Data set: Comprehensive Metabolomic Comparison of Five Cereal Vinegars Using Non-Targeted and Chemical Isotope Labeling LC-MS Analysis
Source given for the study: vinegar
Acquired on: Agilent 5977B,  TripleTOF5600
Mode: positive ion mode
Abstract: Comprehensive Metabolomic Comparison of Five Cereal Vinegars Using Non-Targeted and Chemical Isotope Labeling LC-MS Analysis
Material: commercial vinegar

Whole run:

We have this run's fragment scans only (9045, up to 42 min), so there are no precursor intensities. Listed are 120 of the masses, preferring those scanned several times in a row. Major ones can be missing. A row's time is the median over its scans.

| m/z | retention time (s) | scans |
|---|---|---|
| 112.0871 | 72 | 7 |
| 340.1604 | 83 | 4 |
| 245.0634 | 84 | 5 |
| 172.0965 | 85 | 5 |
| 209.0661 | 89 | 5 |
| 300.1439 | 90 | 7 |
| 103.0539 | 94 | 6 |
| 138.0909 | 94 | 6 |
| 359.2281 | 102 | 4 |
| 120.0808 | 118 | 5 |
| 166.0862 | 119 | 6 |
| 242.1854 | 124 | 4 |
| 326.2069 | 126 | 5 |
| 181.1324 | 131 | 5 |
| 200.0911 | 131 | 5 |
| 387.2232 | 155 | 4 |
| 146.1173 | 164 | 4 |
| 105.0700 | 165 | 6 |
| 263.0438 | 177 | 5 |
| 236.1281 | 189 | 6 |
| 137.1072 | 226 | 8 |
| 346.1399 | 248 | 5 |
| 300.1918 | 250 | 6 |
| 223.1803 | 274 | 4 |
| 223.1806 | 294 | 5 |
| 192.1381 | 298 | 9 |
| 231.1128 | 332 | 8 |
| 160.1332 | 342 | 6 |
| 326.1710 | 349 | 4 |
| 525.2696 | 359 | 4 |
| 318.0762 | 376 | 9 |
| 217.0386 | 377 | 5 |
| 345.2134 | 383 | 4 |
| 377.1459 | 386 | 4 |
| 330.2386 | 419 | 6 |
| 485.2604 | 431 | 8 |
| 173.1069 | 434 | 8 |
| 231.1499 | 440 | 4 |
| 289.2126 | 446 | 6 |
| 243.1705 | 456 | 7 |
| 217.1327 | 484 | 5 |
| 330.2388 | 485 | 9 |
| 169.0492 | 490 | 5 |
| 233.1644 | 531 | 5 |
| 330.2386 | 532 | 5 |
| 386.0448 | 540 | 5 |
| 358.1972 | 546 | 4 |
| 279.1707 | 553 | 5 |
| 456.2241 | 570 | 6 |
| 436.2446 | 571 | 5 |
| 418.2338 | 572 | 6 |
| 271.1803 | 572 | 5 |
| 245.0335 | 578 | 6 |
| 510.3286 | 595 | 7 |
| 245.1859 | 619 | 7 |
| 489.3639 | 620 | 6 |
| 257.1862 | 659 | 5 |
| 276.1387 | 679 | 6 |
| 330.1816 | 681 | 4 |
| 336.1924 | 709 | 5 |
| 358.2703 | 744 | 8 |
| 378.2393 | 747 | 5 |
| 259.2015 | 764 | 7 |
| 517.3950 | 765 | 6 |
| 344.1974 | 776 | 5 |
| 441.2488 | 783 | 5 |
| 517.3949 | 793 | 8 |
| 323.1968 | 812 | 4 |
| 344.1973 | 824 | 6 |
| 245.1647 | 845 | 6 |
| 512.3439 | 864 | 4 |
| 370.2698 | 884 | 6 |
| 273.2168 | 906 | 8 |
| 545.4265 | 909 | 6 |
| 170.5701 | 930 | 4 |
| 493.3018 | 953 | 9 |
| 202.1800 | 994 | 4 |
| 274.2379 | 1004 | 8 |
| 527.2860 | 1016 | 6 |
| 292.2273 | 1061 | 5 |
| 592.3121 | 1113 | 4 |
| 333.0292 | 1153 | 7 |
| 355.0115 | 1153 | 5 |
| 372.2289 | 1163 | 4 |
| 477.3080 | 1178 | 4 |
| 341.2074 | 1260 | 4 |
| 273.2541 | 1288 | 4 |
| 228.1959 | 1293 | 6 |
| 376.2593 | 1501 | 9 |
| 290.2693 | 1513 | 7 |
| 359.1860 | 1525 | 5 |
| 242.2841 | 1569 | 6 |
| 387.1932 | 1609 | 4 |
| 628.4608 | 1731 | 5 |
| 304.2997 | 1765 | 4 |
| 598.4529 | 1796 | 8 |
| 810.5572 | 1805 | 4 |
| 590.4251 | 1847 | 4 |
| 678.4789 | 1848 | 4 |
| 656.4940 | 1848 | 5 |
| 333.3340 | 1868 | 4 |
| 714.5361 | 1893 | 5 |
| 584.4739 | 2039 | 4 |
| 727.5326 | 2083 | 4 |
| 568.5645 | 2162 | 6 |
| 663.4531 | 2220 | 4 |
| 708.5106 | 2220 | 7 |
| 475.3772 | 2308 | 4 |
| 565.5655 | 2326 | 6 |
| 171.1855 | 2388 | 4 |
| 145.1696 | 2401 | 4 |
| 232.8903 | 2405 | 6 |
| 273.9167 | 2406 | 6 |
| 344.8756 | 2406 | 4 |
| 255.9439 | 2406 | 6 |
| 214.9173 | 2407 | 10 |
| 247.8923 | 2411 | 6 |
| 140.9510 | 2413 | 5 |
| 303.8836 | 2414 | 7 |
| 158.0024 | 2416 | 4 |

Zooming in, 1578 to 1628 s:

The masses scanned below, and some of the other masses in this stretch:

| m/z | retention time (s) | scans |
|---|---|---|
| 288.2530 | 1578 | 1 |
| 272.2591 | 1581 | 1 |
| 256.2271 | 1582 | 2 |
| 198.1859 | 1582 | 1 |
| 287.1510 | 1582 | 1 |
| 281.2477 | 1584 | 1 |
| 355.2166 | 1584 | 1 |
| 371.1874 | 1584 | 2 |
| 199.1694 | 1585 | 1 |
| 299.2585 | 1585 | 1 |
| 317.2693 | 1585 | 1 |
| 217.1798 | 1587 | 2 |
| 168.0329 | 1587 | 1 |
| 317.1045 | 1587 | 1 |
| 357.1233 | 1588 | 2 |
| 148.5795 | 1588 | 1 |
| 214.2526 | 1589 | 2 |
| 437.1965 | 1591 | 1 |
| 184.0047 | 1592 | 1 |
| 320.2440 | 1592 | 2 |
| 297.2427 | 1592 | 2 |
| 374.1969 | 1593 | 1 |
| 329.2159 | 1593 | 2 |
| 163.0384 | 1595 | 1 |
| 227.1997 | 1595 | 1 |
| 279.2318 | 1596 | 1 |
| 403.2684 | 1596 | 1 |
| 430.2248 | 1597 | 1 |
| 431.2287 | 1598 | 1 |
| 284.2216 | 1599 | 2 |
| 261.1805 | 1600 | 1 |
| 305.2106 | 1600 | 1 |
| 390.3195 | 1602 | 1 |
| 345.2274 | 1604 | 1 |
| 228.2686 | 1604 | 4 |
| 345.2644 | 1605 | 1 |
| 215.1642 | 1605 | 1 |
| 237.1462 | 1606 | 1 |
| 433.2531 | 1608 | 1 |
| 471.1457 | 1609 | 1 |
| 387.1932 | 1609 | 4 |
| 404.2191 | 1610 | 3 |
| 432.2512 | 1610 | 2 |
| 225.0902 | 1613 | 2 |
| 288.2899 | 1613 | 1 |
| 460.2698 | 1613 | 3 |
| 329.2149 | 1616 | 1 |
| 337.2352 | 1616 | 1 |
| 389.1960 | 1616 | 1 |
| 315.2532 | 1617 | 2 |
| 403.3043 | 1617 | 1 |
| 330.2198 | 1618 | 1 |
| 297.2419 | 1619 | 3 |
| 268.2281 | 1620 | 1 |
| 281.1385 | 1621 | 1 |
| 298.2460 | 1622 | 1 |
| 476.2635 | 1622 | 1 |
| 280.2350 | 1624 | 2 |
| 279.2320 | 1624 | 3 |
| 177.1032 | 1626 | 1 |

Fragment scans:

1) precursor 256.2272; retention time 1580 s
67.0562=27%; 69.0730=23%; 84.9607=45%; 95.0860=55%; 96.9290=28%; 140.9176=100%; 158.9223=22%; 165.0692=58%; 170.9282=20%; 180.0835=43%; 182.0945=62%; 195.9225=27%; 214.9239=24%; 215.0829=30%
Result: Ion formula probably C15H30NO2+. Much of the strong signal is not assigned to this ion.

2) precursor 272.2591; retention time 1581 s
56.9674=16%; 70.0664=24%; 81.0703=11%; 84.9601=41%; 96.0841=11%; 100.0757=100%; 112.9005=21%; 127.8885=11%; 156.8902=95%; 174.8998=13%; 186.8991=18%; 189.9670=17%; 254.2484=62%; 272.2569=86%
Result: Ion C16H34NO2+, likely [M+H]+ of C16H33NO2; structure open.

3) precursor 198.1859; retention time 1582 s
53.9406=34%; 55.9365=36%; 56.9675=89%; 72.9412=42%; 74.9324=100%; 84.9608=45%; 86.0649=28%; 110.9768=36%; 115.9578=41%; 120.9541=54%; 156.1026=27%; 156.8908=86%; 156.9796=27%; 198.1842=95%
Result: Formula: undetermined. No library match.

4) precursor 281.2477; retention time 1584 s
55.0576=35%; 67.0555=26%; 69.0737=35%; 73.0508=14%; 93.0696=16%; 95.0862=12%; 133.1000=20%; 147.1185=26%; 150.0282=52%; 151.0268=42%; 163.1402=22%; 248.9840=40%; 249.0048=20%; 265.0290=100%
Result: Ion formula probably C18H33O2+. Much of the strong signal is not assigned to this ion.

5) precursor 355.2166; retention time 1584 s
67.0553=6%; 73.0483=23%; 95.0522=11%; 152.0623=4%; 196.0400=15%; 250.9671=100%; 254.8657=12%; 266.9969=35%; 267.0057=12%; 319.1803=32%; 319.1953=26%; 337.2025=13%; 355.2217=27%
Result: Neutral losses: 2 H2O to 319.1953. Low-mass fragments fit 67.0553 C5H7+. Formula: undetermined. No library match.

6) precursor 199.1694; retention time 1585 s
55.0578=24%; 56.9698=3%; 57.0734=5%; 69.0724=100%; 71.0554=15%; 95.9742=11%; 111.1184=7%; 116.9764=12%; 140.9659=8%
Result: Composition C12H23O2+; not identified further. This scan alone may not settle the call. Much of the strong signal is not assigned to this ion.

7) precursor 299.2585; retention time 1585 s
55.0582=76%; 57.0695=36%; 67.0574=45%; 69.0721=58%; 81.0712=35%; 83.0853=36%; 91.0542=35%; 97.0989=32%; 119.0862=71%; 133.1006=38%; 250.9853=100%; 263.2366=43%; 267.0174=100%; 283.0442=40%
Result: Composition C18H35O3+; not identified further. Much of the strong signal is not assigned to this ion.

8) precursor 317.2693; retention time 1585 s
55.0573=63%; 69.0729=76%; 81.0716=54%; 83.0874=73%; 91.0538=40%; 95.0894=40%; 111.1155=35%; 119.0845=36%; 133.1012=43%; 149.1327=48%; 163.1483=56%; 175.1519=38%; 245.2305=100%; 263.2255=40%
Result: Ion formula probably C18H37O4+. Another ion of the same compound would help confirm this. Much of the strong signal is not assigned to this ion.

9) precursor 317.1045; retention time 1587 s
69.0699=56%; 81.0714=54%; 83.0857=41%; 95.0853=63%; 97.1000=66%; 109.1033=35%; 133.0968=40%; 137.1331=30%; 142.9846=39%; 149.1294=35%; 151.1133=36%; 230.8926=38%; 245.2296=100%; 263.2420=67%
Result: Low-mass fragments fit 137.1331 C10H17+, 133.0968 C5H13N2O2+, 95.0853 C7H11+, 83.0857 C6H11+, 69.0699 C5H9+. Formula: undetermined. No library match.

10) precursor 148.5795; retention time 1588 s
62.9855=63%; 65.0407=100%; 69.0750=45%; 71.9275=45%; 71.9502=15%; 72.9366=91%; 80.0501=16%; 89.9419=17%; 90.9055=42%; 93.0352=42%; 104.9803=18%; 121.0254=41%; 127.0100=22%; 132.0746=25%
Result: Formula: undetermined. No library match.

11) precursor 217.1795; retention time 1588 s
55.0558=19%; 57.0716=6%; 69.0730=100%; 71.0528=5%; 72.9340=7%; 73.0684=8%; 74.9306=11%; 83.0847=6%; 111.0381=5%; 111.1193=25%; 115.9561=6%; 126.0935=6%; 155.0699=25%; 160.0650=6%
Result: Composition C12H25O3+; not identified further. This scan alone may not settle the call. Much of the strong signal is not assigned to this ion.

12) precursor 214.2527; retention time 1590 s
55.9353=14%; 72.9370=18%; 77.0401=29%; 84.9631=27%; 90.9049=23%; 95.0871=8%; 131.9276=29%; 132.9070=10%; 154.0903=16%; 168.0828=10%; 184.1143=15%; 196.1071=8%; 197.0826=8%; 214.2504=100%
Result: Formula: undetermined. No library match.

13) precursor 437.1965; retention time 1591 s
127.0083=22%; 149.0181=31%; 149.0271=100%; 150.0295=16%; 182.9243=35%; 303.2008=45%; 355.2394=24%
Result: Ion formula probably C27H25N4O2+.

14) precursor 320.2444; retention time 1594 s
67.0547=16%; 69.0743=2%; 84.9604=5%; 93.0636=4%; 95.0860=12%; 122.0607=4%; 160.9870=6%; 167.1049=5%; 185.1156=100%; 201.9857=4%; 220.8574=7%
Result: Low-mass fragments fit 95.0860 C7H11+, 67.0547 C5H7+. Formula: undetermined. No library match.

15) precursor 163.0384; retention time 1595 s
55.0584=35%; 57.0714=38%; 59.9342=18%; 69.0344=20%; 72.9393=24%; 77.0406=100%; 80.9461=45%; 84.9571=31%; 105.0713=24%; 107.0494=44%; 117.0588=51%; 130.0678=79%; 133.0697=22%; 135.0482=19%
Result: Ion C9H7O3+, likely [M+H]+ of C9H6O3; structure open. Much of the strong signal is not assigned to this ion.

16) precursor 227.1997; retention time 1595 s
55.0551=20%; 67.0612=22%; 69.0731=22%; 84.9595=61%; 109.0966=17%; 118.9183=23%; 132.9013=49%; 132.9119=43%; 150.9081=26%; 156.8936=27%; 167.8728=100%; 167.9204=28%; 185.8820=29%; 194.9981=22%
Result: Low-mass fragments fit 55.0551 C4H7+. Formula: undetermined. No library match.

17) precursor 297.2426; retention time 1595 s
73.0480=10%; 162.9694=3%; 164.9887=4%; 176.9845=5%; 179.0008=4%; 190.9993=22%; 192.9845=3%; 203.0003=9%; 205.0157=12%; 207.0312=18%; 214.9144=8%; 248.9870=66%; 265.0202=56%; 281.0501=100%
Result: Likely siloxane background ion. Estimated probability 0.95.

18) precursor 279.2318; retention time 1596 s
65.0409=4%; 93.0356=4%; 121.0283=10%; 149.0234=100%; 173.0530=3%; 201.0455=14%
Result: Ion formula probably C18H31O2+. This spectrum alone may not be enough to confirm it. Much of the strong signal is not assigned to this ion.

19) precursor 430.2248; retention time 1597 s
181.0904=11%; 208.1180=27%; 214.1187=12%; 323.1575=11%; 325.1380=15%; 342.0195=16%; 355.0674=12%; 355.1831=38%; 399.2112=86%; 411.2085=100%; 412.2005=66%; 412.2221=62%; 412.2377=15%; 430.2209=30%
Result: Formula: undetermined. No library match.

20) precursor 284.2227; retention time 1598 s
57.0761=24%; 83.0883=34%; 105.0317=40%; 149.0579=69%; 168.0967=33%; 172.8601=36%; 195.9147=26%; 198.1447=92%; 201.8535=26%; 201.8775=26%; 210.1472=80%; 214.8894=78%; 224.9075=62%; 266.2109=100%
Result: Ion formula probably C16H30NO3+. Much of the strong signal is not assigned to this ion.

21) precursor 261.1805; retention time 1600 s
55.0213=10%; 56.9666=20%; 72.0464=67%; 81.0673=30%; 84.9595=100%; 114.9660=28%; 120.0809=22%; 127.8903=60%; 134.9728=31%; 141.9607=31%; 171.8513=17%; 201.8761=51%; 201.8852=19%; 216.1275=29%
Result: Formula: undetermined. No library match.

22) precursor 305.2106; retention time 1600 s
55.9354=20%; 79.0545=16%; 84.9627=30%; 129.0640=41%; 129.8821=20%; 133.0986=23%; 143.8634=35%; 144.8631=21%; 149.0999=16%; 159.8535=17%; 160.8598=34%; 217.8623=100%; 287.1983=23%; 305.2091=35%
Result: Ion formula probably C19H29O3+. Much of the strong signal is not assigned to this ion.

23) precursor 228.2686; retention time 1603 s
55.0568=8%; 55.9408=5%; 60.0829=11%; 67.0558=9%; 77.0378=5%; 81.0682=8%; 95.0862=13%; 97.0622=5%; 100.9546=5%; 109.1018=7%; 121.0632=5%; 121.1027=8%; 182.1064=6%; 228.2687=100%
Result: Ion formula probably C15H34N+.

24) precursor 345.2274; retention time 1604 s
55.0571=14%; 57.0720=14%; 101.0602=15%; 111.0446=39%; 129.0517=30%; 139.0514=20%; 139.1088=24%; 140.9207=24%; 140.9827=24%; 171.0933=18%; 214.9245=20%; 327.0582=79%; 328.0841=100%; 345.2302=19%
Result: Formula: undetermined. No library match.

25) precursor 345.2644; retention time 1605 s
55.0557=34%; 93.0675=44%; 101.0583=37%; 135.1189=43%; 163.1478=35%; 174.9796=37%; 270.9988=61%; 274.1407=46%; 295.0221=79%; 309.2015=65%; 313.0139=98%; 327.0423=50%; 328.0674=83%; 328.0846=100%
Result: Formula: undetermined. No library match.

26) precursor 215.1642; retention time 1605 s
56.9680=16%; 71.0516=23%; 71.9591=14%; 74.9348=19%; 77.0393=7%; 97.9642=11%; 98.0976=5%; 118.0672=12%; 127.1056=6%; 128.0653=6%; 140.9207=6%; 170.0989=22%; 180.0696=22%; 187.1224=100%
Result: Formula: undetermined. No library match.

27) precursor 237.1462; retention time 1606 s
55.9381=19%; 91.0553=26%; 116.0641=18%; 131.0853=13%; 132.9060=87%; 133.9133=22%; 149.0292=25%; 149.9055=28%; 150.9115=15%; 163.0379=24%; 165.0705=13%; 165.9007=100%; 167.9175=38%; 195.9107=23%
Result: Formula: undetermined. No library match.

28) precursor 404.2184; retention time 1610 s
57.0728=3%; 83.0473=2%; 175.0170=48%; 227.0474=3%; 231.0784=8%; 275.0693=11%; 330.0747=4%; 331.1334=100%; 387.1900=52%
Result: Likely metal adduct ion. Estimated probability 0.57.

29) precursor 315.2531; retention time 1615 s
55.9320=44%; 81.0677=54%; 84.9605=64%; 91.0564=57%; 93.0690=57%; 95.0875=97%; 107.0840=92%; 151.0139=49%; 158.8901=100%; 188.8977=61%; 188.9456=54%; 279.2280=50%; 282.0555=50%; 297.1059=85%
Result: Ion formula probably C18H35O4+.

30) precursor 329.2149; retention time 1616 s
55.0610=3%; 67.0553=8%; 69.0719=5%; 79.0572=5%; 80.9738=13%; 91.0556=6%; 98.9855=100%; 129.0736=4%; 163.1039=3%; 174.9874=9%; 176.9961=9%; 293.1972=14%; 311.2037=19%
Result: Neutral losses: H2O to 311.2037. Low-mass fragments fit 67.0553 C5H7+. Formula: undetermined. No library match.

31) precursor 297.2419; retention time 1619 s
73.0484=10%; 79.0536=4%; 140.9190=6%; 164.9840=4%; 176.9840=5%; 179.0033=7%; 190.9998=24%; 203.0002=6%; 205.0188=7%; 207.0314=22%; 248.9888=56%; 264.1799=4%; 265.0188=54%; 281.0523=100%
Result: Likely siloxane background ion. Estimated probability 0.95.

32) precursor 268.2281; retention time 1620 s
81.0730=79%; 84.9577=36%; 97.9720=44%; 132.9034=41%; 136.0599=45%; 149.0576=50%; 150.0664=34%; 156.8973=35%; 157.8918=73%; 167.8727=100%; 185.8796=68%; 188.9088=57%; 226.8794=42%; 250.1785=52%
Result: Formula: undetermined. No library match.

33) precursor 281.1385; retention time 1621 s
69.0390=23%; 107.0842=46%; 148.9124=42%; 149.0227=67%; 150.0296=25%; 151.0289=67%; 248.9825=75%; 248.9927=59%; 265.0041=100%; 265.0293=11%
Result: Ion formula probably C15H21O5+. This spectrum alone may not be enough to confirm it. Much of the strong signal is not assigned to this ion.

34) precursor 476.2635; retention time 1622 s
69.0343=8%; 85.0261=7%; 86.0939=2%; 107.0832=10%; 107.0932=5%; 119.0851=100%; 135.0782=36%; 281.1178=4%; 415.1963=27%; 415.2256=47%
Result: Low-mass fragments fit 119.0851 C9H11+, 69.0343 C4H5O+. Formula: undetermined. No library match.

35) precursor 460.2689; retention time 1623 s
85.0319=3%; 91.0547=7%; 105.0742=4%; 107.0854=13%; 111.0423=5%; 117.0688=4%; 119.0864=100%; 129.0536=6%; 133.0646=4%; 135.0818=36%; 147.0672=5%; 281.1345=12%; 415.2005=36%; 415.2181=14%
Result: Low-mass fragments fit 135.0818 C9H11O+, 119.0864 C9H11+, 107.0854 C8H11+, 91.0547 C7H7+. Formula: undetermined. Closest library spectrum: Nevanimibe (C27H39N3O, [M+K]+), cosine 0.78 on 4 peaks; too weak to name it.

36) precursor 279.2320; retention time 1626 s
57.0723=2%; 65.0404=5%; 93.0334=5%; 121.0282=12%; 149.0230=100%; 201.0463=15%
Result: Ion formula probably C18H31O2+. This spectrum alone may not be enough to confirm it. Much of the strong signal is not assigned to this ion.

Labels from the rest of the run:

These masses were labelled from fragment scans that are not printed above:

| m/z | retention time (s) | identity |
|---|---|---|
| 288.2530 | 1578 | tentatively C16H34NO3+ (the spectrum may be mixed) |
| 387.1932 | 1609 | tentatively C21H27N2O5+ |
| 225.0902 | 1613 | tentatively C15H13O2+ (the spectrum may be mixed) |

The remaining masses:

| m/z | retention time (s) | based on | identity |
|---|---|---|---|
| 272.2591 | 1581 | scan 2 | probably C16H33NO2 [M+H]+ |
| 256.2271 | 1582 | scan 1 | tentatively C15H30NO2+ (the spectrum may be mixed) |
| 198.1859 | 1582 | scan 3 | unknown |
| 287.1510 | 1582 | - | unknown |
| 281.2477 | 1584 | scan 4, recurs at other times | tentatively C18H33O2+ (the spectrum may be mixed) (perhaps background, or a peak's tail) |
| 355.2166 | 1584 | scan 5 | unknown |
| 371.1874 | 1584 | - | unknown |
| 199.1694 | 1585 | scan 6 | probably C12H23O2+ (the spectrum may be mixed) |
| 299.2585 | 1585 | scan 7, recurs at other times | probably C18H35O3+ (the spectrum may be mixed) (perhaps background, or a peak's tail) |
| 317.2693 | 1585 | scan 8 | tentatively C18H37O4+ (the spectrum may be mixed) |
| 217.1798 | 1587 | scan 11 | probably C12H25O3+ (the spectrum may be mixed) |
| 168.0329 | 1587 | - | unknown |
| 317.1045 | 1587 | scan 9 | unknown |
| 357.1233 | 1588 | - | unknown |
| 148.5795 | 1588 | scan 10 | unknown |
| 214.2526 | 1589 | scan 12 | unknown |
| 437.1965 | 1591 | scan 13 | tentatively C27H25N4O2+ |
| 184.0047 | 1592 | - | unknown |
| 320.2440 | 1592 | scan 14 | unknown |
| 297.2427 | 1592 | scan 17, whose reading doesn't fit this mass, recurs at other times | unknown (perhaps background, or a peak's tail) |
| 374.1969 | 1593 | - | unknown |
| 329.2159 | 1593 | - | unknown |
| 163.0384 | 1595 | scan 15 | probably C9H6O3 [M+H]+ (the spectrum may be mixed) |
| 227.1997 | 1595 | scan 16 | unknown |
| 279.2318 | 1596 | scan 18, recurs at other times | tentatively C18H31O2+ (the spectrum may be mixed) (perhaps background, or a peak's tail) |
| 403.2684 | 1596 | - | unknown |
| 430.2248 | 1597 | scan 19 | unknown |
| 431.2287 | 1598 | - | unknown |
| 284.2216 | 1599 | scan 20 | tentatively C16H30NO3+ (the spectrum may be mixed) |
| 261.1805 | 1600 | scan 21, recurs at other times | unknown (perhaps background, or a peak's tail) |
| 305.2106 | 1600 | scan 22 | tentatively C19H29O3+ (the spectrum may be mixed) |
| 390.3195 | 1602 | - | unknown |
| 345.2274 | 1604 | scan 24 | unknown |
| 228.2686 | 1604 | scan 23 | tentatively C15H34N+ |
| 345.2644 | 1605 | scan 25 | unknown |
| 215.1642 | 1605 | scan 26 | unknown |
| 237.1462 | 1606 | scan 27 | unknown |
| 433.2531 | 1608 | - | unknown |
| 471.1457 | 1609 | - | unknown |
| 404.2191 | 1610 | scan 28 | probably a metal adduct ion |
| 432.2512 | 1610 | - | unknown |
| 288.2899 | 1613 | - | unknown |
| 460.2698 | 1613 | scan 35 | unknown |
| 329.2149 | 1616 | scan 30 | unknown |
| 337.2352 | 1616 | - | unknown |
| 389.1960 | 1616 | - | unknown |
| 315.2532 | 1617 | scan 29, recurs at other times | tentatively C18H35O4+ (perhaps background, or a peak's tail) |
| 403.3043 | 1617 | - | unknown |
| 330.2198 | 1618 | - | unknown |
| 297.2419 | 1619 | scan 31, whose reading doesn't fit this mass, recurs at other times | unknown (perhaps background, or a peak's tail) |
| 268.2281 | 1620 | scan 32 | unknown |
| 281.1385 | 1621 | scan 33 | tentatively C15H21O5+ (the spectrum may be mixed) |
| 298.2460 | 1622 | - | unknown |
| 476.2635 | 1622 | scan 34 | unknown |
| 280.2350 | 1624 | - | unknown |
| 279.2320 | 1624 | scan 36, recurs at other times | tentatively C18H31O2+ (the spectrum may be mixed) (perhaps background, or a peak's tail) |
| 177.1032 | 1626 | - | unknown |